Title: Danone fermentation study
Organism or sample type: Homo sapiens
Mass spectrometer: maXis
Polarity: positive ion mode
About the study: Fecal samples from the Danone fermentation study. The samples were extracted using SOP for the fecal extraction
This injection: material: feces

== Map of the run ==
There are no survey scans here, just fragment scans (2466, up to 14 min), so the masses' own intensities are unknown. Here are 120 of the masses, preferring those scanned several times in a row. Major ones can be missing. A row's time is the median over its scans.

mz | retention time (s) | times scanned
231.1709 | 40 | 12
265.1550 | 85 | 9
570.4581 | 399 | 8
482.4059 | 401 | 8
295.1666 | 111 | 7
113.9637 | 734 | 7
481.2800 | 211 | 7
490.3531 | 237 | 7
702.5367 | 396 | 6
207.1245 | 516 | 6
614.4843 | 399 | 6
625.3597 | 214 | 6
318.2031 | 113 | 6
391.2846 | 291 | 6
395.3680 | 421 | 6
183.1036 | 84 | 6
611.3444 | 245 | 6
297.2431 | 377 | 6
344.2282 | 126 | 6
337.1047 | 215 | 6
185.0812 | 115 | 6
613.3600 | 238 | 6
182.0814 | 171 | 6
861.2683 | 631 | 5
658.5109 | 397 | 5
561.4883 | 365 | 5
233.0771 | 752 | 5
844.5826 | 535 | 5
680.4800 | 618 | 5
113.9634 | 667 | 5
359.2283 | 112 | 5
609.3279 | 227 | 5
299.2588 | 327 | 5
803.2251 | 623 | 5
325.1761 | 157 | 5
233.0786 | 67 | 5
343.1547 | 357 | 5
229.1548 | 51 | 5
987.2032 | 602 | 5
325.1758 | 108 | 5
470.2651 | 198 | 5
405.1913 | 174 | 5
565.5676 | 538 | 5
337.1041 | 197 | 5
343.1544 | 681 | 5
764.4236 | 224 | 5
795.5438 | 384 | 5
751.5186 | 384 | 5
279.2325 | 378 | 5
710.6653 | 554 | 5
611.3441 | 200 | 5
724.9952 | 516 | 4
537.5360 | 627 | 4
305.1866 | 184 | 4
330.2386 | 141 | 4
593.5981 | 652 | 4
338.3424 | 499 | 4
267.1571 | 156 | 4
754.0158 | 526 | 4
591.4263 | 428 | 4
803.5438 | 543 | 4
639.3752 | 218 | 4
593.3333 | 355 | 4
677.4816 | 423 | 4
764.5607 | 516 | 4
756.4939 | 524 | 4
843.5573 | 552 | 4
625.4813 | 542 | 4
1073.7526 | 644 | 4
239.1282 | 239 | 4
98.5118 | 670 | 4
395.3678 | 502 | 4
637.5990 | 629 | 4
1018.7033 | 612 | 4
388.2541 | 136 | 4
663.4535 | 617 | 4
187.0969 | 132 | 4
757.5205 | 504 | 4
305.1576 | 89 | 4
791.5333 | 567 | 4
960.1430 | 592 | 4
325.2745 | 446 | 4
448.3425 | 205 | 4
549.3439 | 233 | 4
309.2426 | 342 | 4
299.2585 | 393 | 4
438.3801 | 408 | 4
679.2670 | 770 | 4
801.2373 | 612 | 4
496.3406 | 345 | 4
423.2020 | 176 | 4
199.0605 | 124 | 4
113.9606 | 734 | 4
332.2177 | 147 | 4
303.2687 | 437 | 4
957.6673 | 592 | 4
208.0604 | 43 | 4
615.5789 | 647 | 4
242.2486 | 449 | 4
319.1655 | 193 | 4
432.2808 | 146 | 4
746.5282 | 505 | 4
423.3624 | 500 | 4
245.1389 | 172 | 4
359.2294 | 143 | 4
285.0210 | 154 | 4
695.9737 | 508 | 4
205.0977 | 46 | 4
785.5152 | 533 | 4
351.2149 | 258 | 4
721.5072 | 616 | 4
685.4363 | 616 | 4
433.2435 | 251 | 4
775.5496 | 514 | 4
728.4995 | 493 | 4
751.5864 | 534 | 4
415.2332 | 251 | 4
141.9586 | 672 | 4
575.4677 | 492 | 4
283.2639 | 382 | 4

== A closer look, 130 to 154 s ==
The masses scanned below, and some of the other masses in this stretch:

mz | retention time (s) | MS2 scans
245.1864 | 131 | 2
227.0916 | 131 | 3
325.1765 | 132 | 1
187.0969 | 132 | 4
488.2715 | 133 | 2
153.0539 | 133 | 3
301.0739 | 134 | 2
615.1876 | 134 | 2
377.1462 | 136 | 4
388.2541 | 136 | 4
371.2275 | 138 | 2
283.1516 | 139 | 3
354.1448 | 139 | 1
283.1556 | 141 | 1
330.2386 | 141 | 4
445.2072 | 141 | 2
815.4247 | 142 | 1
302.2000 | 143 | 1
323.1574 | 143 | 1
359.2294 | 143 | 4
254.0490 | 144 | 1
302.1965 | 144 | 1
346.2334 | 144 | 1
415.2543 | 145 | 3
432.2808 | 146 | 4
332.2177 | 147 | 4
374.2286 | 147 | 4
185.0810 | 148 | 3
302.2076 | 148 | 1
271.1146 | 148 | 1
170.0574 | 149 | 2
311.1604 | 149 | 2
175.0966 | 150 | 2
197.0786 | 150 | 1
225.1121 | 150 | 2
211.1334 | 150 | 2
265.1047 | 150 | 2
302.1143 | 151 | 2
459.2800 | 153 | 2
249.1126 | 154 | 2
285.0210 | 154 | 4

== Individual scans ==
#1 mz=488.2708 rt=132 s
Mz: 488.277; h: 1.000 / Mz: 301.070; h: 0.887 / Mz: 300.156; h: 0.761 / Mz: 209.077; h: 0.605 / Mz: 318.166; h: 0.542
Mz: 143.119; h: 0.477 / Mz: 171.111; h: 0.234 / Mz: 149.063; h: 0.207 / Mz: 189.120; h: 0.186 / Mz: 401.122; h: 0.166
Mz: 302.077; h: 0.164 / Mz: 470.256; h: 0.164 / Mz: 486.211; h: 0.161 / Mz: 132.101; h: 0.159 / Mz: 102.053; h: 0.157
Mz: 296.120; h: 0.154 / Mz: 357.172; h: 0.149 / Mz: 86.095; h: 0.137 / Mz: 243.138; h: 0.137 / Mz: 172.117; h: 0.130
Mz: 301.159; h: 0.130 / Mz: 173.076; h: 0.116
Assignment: By mass alone: 143.119 C7H15N2O+.

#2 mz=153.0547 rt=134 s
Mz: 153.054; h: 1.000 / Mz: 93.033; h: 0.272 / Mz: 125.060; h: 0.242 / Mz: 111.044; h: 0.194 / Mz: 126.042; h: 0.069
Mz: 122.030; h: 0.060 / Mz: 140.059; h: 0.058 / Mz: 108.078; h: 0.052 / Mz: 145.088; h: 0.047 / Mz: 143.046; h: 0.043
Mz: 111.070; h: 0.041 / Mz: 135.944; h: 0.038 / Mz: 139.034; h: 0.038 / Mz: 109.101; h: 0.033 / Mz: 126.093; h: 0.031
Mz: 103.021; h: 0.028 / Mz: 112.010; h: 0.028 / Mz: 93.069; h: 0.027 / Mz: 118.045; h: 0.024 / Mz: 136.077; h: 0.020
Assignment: Tentatively Vanillin, COc1cc(C=O)ccc1O or a related isomer (C8H8O3, [M+H]+). (p = 0.60).
Possible structures for C8H8O3 [M+H]+ (probability): Vanillin, COc1cc(C=O)ccc1O: 0.39; something else: 0.61
Fragment ions: m/z 93.033 C6H5O+ loss of C2H4O2; m/z 111.044 C6H7O2+ loss of C2H2O; m/z 125.060 C7H9O2+ loss of CO; m/z 153.054 C8H9O3+ (precursor)

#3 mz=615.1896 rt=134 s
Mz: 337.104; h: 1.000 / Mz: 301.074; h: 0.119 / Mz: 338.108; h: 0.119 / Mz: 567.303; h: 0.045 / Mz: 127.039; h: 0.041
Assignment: No confident match or formula.

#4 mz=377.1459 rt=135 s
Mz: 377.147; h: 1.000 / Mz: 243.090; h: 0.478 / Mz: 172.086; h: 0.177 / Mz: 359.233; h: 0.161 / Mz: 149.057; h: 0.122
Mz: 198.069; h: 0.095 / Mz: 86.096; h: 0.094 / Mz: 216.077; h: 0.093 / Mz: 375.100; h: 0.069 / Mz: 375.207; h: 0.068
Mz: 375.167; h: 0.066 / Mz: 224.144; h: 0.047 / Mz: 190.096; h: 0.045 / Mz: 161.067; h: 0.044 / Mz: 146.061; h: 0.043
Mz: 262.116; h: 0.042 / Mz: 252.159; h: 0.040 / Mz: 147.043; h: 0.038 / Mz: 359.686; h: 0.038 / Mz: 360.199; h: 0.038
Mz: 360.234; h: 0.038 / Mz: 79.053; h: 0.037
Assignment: Tentatively Riboflavin, Cc1cc2nc3c(=O)[nH]c(=O)nc-3n(CC(O)C(O)C(O)CO)c2cc1C (C17H20N4O6, [M+H]+). (p = 0.58). Likely class: Pteridines and derivatives.
Possible structures for C17H20N4O6 [M+H]+ (probability): Riboflavin, Cc1cc2nc3c(=O)[nH]c(=O)nc-3n(CC(O)C(O)C(O)CO)c2cc1C: 0.58; Cc1ccc2c(nc3c(=O)[nH]c(=O)nc-3n2CC(O)C(O)C(O)CO)c1C: 0.13; Cc1cc2nc3[nH]c(=O)n(CC(O)C(O)C(O)CO)c(=O)c3nc2cc1C: 0.03; something else: 0.26
Fragment ions: m/z 79.053 C6H7+; m/z 86.096 C5H12N+; m/z 147.043 C9H7O2+; m/z 161.067 C4H9N4O3+; m/z 172.086 C10H10N3+; m/z 216.077 C11H10N3O2+; m/z 224.144 C16H18N+; m/z 243.090 C14H13NO3+•; m/z 377.147 C17H21N4O6+ (precursor)

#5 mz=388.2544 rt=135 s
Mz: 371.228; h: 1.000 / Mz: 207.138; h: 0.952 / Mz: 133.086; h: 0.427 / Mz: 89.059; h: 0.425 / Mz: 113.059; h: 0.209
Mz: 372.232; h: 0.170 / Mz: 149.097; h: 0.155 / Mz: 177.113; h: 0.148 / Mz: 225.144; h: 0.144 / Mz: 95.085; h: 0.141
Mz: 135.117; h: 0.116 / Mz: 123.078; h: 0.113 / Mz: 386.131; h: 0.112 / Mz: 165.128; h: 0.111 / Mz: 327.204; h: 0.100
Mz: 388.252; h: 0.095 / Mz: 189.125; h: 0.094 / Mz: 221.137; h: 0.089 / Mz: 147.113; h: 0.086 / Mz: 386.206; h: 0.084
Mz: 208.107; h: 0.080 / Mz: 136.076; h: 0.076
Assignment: Likely Octaethylene glycol, OCCOCCOCCOCCOCCOCCOCCOCCO (C16H34O9, [M+NH4]+). A better scan would help confirm this. (p = 0.78).
Possible structures for C16H34O9 [M+NH4]+ (probability): Octaethylene glycol, OCCOCCOCCOCCOCCOCCOCCOCCO: 0.78; something else: 0.22
Fragment ions: m/z 95.085 C7H11+; m/z 133.086 C6H13O3+ (piece *CCOCCOCCO); m/z 135.117 C10H15+; m/z 149.097 C10H13O+; m/z 165.128 C11H17O+; m/z 177.113 C8H17O4+ (piece *CCOCCOCCOCCO); m/z 207.138 C13H19O2+; m/z 371.228 C16H35O9+ loss of NH3; m/z 388.252 C16H38NO9+ (precursor)

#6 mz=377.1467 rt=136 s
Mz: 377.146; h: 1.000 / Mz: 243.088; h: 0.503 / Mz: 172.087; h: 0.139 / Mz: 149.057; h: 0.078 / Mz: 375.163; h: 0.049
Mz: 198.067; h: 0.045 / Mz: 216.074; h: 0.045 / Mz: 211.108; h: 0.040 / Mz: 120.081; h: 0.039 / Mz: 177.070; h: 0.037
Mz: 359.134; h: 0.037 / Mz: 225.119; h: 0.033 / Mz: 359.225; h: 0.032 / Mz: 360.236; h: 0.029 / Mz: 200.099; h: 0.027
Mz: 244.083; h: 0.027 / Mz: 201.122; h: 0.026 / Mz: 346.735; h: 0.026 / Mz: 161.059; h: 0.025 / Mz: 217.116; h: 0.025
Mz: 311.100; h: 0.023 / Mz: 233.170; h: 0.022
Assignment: Tentatively Riboflavin, Cc1cc2nc3c(=O)[nH]c(=O)nc-3n(CC(O)C(O)C(O)CO)c2cc1C (C17H20N4O6, [M+H]+). (p = 0.58). Likely class: Pteridines and derivatives.
Possible structures for C17H20N4O6 [M+H]+ (probability): Riboflavin, Cc1cc2nc3c(=O)[nH]c(=O)nc-3n(CC(O)C(O)C(O)CO)c2cc1C: 0.58; Cc1ccc2c(nc3c(=O)[nH]c(=O)nc-3n2CC(O)C(O)C(O)CO)c1C: 0.07; something else: 0.35
Fragment ions: m/z 120.081 C8H10N+; m/z 161.059 C10H9O2+; m/z 172.087 C10H10N3+; m/z 177.070 C14H9+; m/z 198.067 C11H8N3O+; m/z 211.108 C10H15N2O3+; m/z 243.088 C12H11N4O2+; m/z 359.134 C17H19N4O5+ loss of H2O; m/z 377.146 C17H21N4O6+ (precursor)

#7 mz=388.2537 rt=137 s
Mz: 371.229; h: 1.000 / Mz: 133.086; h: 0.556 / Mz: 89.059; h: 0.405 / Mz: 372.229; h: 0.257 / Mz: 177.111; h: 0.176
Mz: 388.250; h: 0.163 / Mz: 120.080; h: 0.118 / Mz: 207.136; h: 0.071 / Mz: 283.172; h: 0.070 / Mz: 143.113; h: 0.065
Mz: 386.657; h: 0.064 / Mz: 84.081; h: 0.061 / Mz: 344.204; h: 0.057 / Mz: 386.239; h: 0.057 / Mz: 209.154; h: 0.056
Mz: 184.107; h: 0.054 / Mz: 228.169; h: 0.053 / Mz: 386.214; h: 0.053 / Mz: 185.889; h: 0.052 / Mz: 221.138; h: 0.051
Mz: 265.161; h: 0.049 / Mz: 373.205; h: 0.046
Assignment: Tentative composition C16H38NO9+.

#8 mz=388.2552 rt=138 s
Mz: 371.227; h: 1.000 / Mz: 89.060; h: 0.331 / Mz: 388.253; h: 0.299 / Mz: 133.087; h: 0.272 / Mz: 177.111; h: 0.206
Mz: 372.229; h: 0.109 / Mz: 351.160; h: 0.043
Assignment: Likely Octaethylene glycol, OCCOCCOCCOCCOCCOCCOCCOCCO (C16H34O9, [M+NH4]+). A better scan would help confirm this. (p = 0.78).
Possible structures for C16H34O9 [M+NH4]+ (probability): Octaethylene glycol, OCCOCCOCCOCCOCCOCCOCCOCCO: 0.78; something else: 0.22
Fragment ions: m/z 89.060 C4H9O2+ (piece *CCOCCO); m/z 371.227 C16H35O9+ loss of NH3; m/z 388.253 C16H38NO9+ (precursor)

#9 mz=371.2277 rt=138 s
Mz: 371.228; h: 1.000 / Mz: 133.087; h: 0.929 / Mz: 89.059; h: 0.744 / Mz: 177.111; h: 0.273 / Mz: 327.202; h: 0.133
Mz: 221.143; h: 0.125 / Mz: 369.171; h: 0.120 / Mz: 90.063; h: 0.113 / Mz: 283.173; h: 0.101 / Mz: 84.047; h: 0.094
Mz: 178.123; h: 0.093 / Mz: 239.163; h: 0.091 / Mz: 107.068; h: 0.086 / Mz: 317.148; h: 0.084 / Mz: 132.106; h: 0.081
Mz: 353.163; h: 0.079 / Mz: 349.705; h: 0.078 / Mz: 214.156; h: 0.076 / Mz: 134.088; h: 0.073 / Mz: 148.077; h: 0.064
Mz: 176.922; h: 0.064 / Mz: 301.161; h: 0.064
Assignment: Comes out with scan 5, and the two masses fit one molecule, C16H34O9, as [M+NH4]+ there and [M+H]+ here. So this ion is probably C16H35O9+.
Fragment ions: m/z 89.059 C4H9O2+; m/z 133.087 C6H13O3+; m/z 177.111 C8H17O4+; m/z 239.163 C14H23O3+; m/z 327.202 C14H31O8+ loss of C2H4O; m/z 371.228 C16H35O9+ (precursor)

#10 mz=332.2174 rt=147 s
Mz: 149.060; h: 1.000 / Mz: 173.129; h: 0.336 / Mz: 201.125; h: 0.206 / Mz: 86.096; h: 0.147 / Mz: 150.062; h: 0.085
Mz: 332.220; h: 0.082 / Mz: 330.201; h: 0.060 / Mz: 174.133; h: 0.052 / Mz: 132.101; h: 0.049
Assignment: C15H30N3O5+; most likely C15H29N3O5 as [M+H]+. No structure assigned. (p = 0.94).
Possible structures for C15H29N3O5 [M+H]+ (probability): Ser-Leu-Leu, CC(C)CC(NC(=O)C(CC(C)C)NC(=O)C(N)CO)C(=O)O: 0.15; Ser-Ile-Leu, CCC(C)C(NC(=O)C(N)CO)C(=O)NC(CC(C)C)C(=O)O: 0.05; Ser-Leu-Ile, CCC(C)C(NC(=O)C(CC(C)C)NC(=O)C(N)CO)C(=O)O: 0.04; Ser-Ile-Ile, CCC(C)C(NC(=O)C(NC(=O)C(N)CO)C(C)CC)C(=O)O: 0.04; something else: 0.72
Fragment ions: m/z 86.096 C5H12N+; m/z 132.101 C6H14NO2+; m/z 149.060 C9H9O2+; m/z 173.129 C8H17N2O2+; m/z 332.220 C15H30N3O5+ (precursor)

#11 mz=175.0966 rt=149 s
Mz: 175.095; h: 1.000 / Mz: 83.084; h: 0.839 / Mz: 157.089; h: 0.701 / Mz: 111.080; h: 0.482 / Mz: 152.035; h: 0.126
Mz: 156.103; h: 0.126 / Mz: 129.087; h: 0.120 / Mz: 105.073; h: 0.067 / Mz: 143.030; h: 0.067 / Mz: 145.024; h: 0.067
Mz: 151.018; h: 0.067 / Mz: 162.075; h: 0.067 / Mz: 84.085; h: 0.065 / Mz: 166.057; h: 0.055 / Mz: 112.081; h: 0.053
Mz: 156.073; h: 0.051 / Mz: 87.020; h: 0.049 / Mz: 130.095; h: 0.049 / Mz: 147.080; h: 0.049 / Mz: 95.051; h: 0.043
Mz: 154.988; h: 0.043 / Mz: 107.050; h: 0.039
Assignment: Ion formula C8H15O4+; adduct and structure open. A better scan would help confirm this.

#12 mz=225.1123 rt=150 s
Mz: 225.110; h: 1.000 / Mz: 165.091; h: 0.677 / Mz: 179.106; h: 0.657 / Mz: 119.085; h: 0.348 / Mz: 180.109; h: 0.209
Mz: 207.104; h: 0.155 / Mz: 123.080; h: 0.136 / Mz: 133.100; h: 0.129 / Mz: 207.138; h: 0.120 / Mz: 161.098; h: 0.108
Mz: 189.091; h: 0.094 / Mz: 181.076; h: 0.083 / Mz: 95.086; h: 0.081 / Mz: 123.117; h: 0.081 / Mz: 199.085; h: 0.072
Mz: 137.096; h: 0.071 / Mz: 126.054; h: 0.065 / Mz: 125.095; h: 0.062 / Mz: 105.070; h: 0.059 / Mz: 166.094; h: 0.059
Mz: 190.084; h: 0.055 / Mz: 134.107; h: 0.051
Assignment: Precursor loses 2 H2O to 189.091, CH2O2 to 179.106, C2H4O2 to 165.091. Formula candidates: C12H17O4+, score 0.91. Top candidate: [M+H]+ of C12H16O4. Under C12H17O4+: peaks explained: 189.091 C12H13O2+, 179.106 C11H15O2+, 165.091 C10H13O2+, 137.096 C9H13O+, 123.117 C9H15+, 123.080 C8H11O+, 119.085 C9H11+, 105.070 C8H9+, 95.086 C7H11+. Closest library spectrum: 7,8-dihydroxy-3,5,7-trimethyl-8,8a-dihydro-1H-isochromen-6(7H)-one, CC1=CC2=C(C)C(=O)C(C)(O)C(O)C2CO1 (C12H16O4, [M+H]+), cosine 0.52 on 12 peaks; too weak to name it.

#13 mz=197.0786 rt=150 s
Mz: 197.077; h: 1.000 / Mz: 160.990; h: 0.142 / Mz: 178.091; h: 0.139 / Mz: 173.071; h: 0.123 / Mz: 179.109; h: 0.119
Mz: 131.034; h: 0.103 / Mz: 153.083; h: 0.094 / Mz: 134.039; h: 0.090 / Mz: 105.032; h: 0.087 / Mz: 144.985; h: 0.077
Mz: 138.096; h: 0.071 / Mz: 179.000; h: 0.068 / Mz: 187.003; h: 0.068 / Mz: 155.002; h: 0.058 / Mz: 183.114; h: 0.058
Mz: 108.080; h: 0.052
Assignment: Tentative composition C8H14NaO4+. A better scan would help confirm this.

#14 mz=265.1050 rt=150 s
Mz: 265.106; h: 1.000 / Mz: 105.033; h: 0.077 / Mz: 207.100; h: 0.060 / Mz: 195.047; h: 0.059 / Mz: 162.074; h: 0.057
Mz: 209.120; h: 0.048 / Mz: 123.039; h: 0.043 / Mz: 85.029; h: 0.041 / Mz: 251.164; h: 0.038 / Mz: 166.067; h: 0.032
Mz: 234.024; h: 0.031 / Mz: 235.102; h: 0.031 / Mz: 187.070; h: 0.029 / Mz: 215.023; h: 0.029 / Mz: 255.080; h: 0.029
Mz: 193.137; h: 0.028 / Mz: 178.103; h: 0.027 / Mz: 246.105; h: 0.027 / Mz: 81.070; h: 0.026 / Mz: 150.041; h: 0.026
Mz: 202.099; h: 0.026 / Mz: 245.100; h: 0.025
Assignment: Tentative composition C12H18NaO5+. A better scan would help confirm this.

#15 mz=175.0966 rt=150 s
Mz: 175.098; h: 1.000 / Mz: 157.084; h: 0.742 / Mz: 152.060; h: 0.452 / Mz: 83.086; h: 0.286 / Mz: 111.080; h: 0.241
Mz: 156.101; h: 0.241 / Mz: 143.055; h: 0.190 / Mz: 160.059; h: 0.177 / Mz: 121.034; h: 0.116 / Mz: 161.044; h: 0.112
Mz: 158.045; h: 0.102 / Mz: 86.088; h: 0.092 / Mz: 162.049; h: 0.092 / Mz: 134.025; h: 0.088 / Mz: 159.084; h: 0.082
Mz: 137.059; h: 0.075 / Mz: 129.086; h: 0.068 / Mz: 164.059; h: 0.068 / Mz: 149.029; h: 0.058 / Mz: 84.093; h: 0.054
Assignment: Precursor loses CH2O2 + H2O to 111.080. By mass alone: 83.086 C6H11+.

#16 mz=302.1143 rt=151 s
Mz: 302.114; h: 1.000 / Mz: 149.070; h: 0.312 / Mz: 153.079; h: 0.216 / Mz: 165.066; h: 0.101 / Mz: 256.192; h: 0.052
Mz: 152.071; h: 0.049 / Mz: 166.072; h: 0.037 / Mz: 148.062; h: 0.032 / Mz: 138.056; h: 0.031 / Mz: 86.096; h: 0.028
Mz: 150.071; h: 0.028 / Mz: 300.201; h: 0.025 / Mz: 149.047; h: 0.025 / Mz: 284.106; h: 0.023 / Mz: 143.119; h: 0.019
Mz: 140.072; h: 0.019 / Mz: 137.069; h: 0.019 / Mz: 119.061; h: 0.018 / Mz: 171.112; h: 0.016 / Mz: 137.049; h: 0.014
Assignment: C15H16N3O4+; most likely C15H15N3O4 as [M+H]+. No structure assigned. A better scan would help confirm this. (p = 0.76).
Possible structures for C15H15N3O4 [M+H]+ (probability): Cc1ncc(CO)c(C=NNc2ccc(C(=O)O)cc2)c1O: 0.43; Cc1ncc(CO)c(C=NN=Cc2ccc(O)c(O)c2)c1O: 0.05; Cc1ncc(CO)c(C=NNC(=O)c2ccc(O)cc2)c1O: 0.03; something else: 0.49
Fragment ions: m/z 119.061 C7H7N2+; m/z 138.056 C7H8NO2+; m/z 149.070 C8H9N2O+; m/z 152.071 C8H10NO2+; m/z 153.079 C8H11NO2+•; m/z 165.066 C8H9N2O2+; m/z 302.114 C15H16N3O4+ (precursor)

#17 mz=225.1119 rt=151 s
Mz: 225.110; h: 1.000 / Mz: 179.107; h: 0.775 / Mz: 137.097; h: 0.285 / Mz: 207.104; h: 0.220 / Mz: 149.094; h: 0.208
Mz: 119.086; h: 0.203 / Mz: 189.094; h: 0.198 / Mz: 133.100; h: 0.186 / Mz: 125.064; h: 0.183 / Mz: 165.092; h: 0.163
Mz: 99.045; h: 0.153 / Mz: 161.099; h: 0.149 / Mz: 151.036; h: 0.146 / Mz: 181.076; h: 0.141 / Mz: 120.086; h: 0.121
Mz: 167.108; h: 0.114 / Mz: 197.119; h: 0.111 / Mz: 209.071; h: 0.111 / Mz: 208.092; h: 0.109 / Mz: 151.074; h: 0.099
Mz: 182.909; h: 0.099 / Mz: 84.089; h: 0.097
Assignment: By mass alone: 133.100 C10H13+, 119.086 C9H11+, 99.045 C5H7O2+.

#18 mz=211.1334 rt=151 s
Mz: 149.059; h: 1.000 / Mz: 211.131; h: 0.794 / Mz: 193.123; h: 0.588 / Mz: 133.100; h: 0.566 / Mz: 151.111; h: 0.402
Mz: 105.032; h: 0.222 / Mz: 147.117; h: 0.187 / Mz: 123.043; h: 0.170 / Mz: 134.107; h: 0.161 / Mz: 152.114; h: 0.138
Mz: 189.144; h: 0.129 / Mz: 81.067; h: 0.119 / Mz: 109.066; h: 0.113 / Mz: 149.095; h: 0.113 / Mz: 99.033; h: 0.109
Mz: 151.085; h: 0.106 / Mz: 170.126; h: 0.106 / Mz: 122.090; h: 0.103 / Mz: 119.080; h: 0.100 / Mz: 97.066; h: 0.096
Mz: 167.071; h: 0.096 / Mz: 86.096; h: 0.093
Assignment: Precursor loses H2O to 193.123, C2H4O2 to 151.111, CH2O2 + H2O to 147.117. By mass alone: 167.071 C9H11O3+, 147.117 C11H15+, 86.096 C5H12N+.

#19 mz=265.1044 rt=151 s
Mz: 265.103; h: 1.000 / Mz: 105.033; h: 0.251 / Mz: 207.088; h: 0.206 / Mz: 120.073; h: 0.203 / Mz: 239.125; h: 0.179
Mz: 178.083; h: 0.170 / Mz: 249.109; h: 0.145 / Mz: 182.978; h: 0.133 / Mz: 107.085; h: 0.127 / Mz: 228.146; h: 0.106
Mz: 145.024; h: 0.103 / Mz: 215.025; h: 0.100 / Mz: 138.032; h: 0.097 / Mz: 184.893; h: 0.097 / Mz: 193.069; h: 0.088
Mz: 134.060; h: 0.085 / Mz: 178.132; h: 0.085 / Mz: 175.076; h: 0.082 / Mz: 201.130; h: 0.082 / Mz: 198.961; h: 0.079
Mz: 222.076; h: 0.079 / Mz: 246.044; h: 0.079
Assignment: Tentative composition C12H18NaO5+. A better scan would help confirm this.

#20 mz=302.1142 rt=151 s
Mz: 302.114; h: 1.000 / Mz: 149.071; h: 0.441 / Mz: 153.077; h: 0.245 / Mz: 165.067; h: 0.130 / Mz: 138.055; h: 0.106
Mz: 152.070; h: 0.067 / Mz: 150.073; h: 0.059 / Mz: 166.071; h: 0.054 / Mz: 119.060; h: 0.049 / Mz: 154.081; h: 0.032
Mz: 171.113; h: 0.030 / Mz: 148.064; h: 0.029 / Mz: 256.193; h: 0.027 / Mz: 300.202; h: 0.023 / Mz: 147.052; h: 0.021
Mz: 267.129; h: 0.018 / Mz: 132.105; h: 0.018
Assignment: C15H16N3O4+; most likely C15H15N3O4 as [M+H]+. No structure assigned. A better scan would help confirm this. (p = 0.76).
Possible structures for C15H15N3O4 [M+H]+ (probability): Cc1ncc(CO)c(C=NNc2ccc(C(=O)O)cc2)c1O: 0.43; Cc1ncc(CO)c(C=NN=Cc2ccc(O)c(O)c2)c1O: 0.05; Cc1ncc(CO)c(C=NNC(=O)c2ccc(O)cc2)c1O: 0.03; something else: 0.49
Fragment ions: m/z 119.060 C7H7N2+; m/z 138.055 C7H8NO2+; m/z 149.071 C8H9N2O+; m/z 152.070 C8H10NO2+; m/z 153.077 C8H11NO2+•; m/z 302.114 C15H16N3O4+ (precursor)

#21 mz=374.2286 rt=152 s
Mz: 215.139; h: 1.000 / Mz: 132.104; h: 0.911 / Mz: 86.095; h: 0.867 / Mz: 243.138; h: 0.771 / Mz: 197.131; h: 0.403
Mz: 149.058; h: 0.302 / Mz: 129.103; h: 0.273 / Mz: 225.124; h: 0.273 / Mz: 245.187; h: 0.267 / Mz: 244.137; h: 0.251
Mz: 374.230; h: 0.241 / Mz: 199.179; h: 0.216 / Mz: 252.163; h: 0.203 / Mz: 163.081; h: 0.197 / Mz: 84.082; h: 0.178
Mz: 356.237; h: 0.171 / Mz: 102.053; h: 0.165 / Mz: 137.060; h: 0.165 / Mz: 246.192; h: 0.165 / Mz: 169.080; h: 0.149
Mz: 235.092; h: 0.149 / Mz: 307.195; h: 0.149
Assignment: Tentative composition C17H32N3O6+.

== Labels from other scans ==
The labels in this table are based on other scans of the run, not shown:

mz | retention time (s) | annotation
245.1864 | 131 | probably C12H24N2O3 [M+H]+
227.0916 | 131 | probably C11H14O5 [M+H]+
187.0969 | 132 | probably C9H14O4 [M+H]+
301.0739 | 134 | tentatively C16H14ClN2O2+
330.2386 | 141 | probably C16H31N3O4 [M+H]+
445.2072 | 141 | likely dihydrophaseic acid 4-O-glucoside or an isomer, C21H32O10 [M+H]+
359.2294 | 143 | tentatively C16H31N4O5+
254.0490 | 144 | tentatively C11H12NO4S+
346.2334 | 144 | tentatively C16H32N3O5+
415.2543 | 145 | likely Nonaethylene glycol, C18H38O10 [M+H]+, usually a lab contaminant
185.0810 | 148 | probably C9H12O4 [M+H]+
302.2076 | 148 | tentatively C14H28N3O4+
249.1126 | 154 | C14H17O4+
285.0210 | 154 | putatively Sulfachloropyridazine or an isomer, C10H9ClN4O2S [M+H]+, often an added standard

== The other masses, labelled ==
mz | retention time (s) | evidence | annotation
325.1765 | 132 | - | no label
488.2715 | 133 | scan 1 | no label
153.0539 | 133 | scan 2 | tentatively Vanillin or an isomer, C8H8O3 [M+H]+
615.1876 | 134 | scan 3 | no label
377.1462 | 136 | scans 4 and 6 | tentatively Riboflavin, C17H20N4O6 [M+H]+
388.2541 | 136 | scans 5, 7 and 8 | likely Octaethylene glycol, C16H34O9 [M+NH4]+, usually a lab contaminant
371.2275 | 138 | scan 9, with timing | probably [M+H]+ of the molecule that gives 388.2541 (likely Octaethylene glycol), usually a lab contaminant
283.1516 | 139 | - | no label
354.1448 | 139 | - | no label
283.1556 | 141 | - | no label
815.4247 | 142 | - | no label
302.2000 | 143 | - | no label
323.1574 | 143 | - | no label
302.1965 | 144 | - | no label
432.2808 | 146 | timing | probably [M+NH4]+ of the molecule that gives 415.2543 (likely Nonaethylene glycol), usually a lab contaminant
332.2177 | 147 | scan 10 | probably C15H29N3O5 [M+H]+
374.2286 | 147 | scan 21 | tentatively C17H32N3O6+
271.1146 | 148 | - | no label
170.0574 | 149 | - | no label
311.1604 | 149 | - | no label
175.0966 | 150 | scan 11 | probably C8H15O4+
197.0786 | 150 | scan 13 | tentatively C8H14NaO4+
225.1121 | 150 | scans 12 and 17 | no label
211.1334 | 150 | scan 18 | no label
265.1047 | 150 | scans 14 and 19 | tentatively C12H18NaO5+
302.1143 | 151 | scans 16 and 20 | probably C15H15N3O4 [M+H]+
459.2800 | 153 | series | probably an ethoxylated polymer, in a series 44.026 Da apart in neutral mass

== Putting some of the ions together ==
- At 136 s, 2 masses probably come from one molecule, likely Octaethylene glycol (C16H34O9), usually a lab contaminant: 388.2541 [M+NH4]+ and 371.2275 [M+H]+.
- At 145 s, 2 masses probably come from one molecule, likely Nonaethylene glycol (C18H38O10), usually a lab contaminant: 415.2543 [M+H]+ and 432.2808 [M+NH4]+.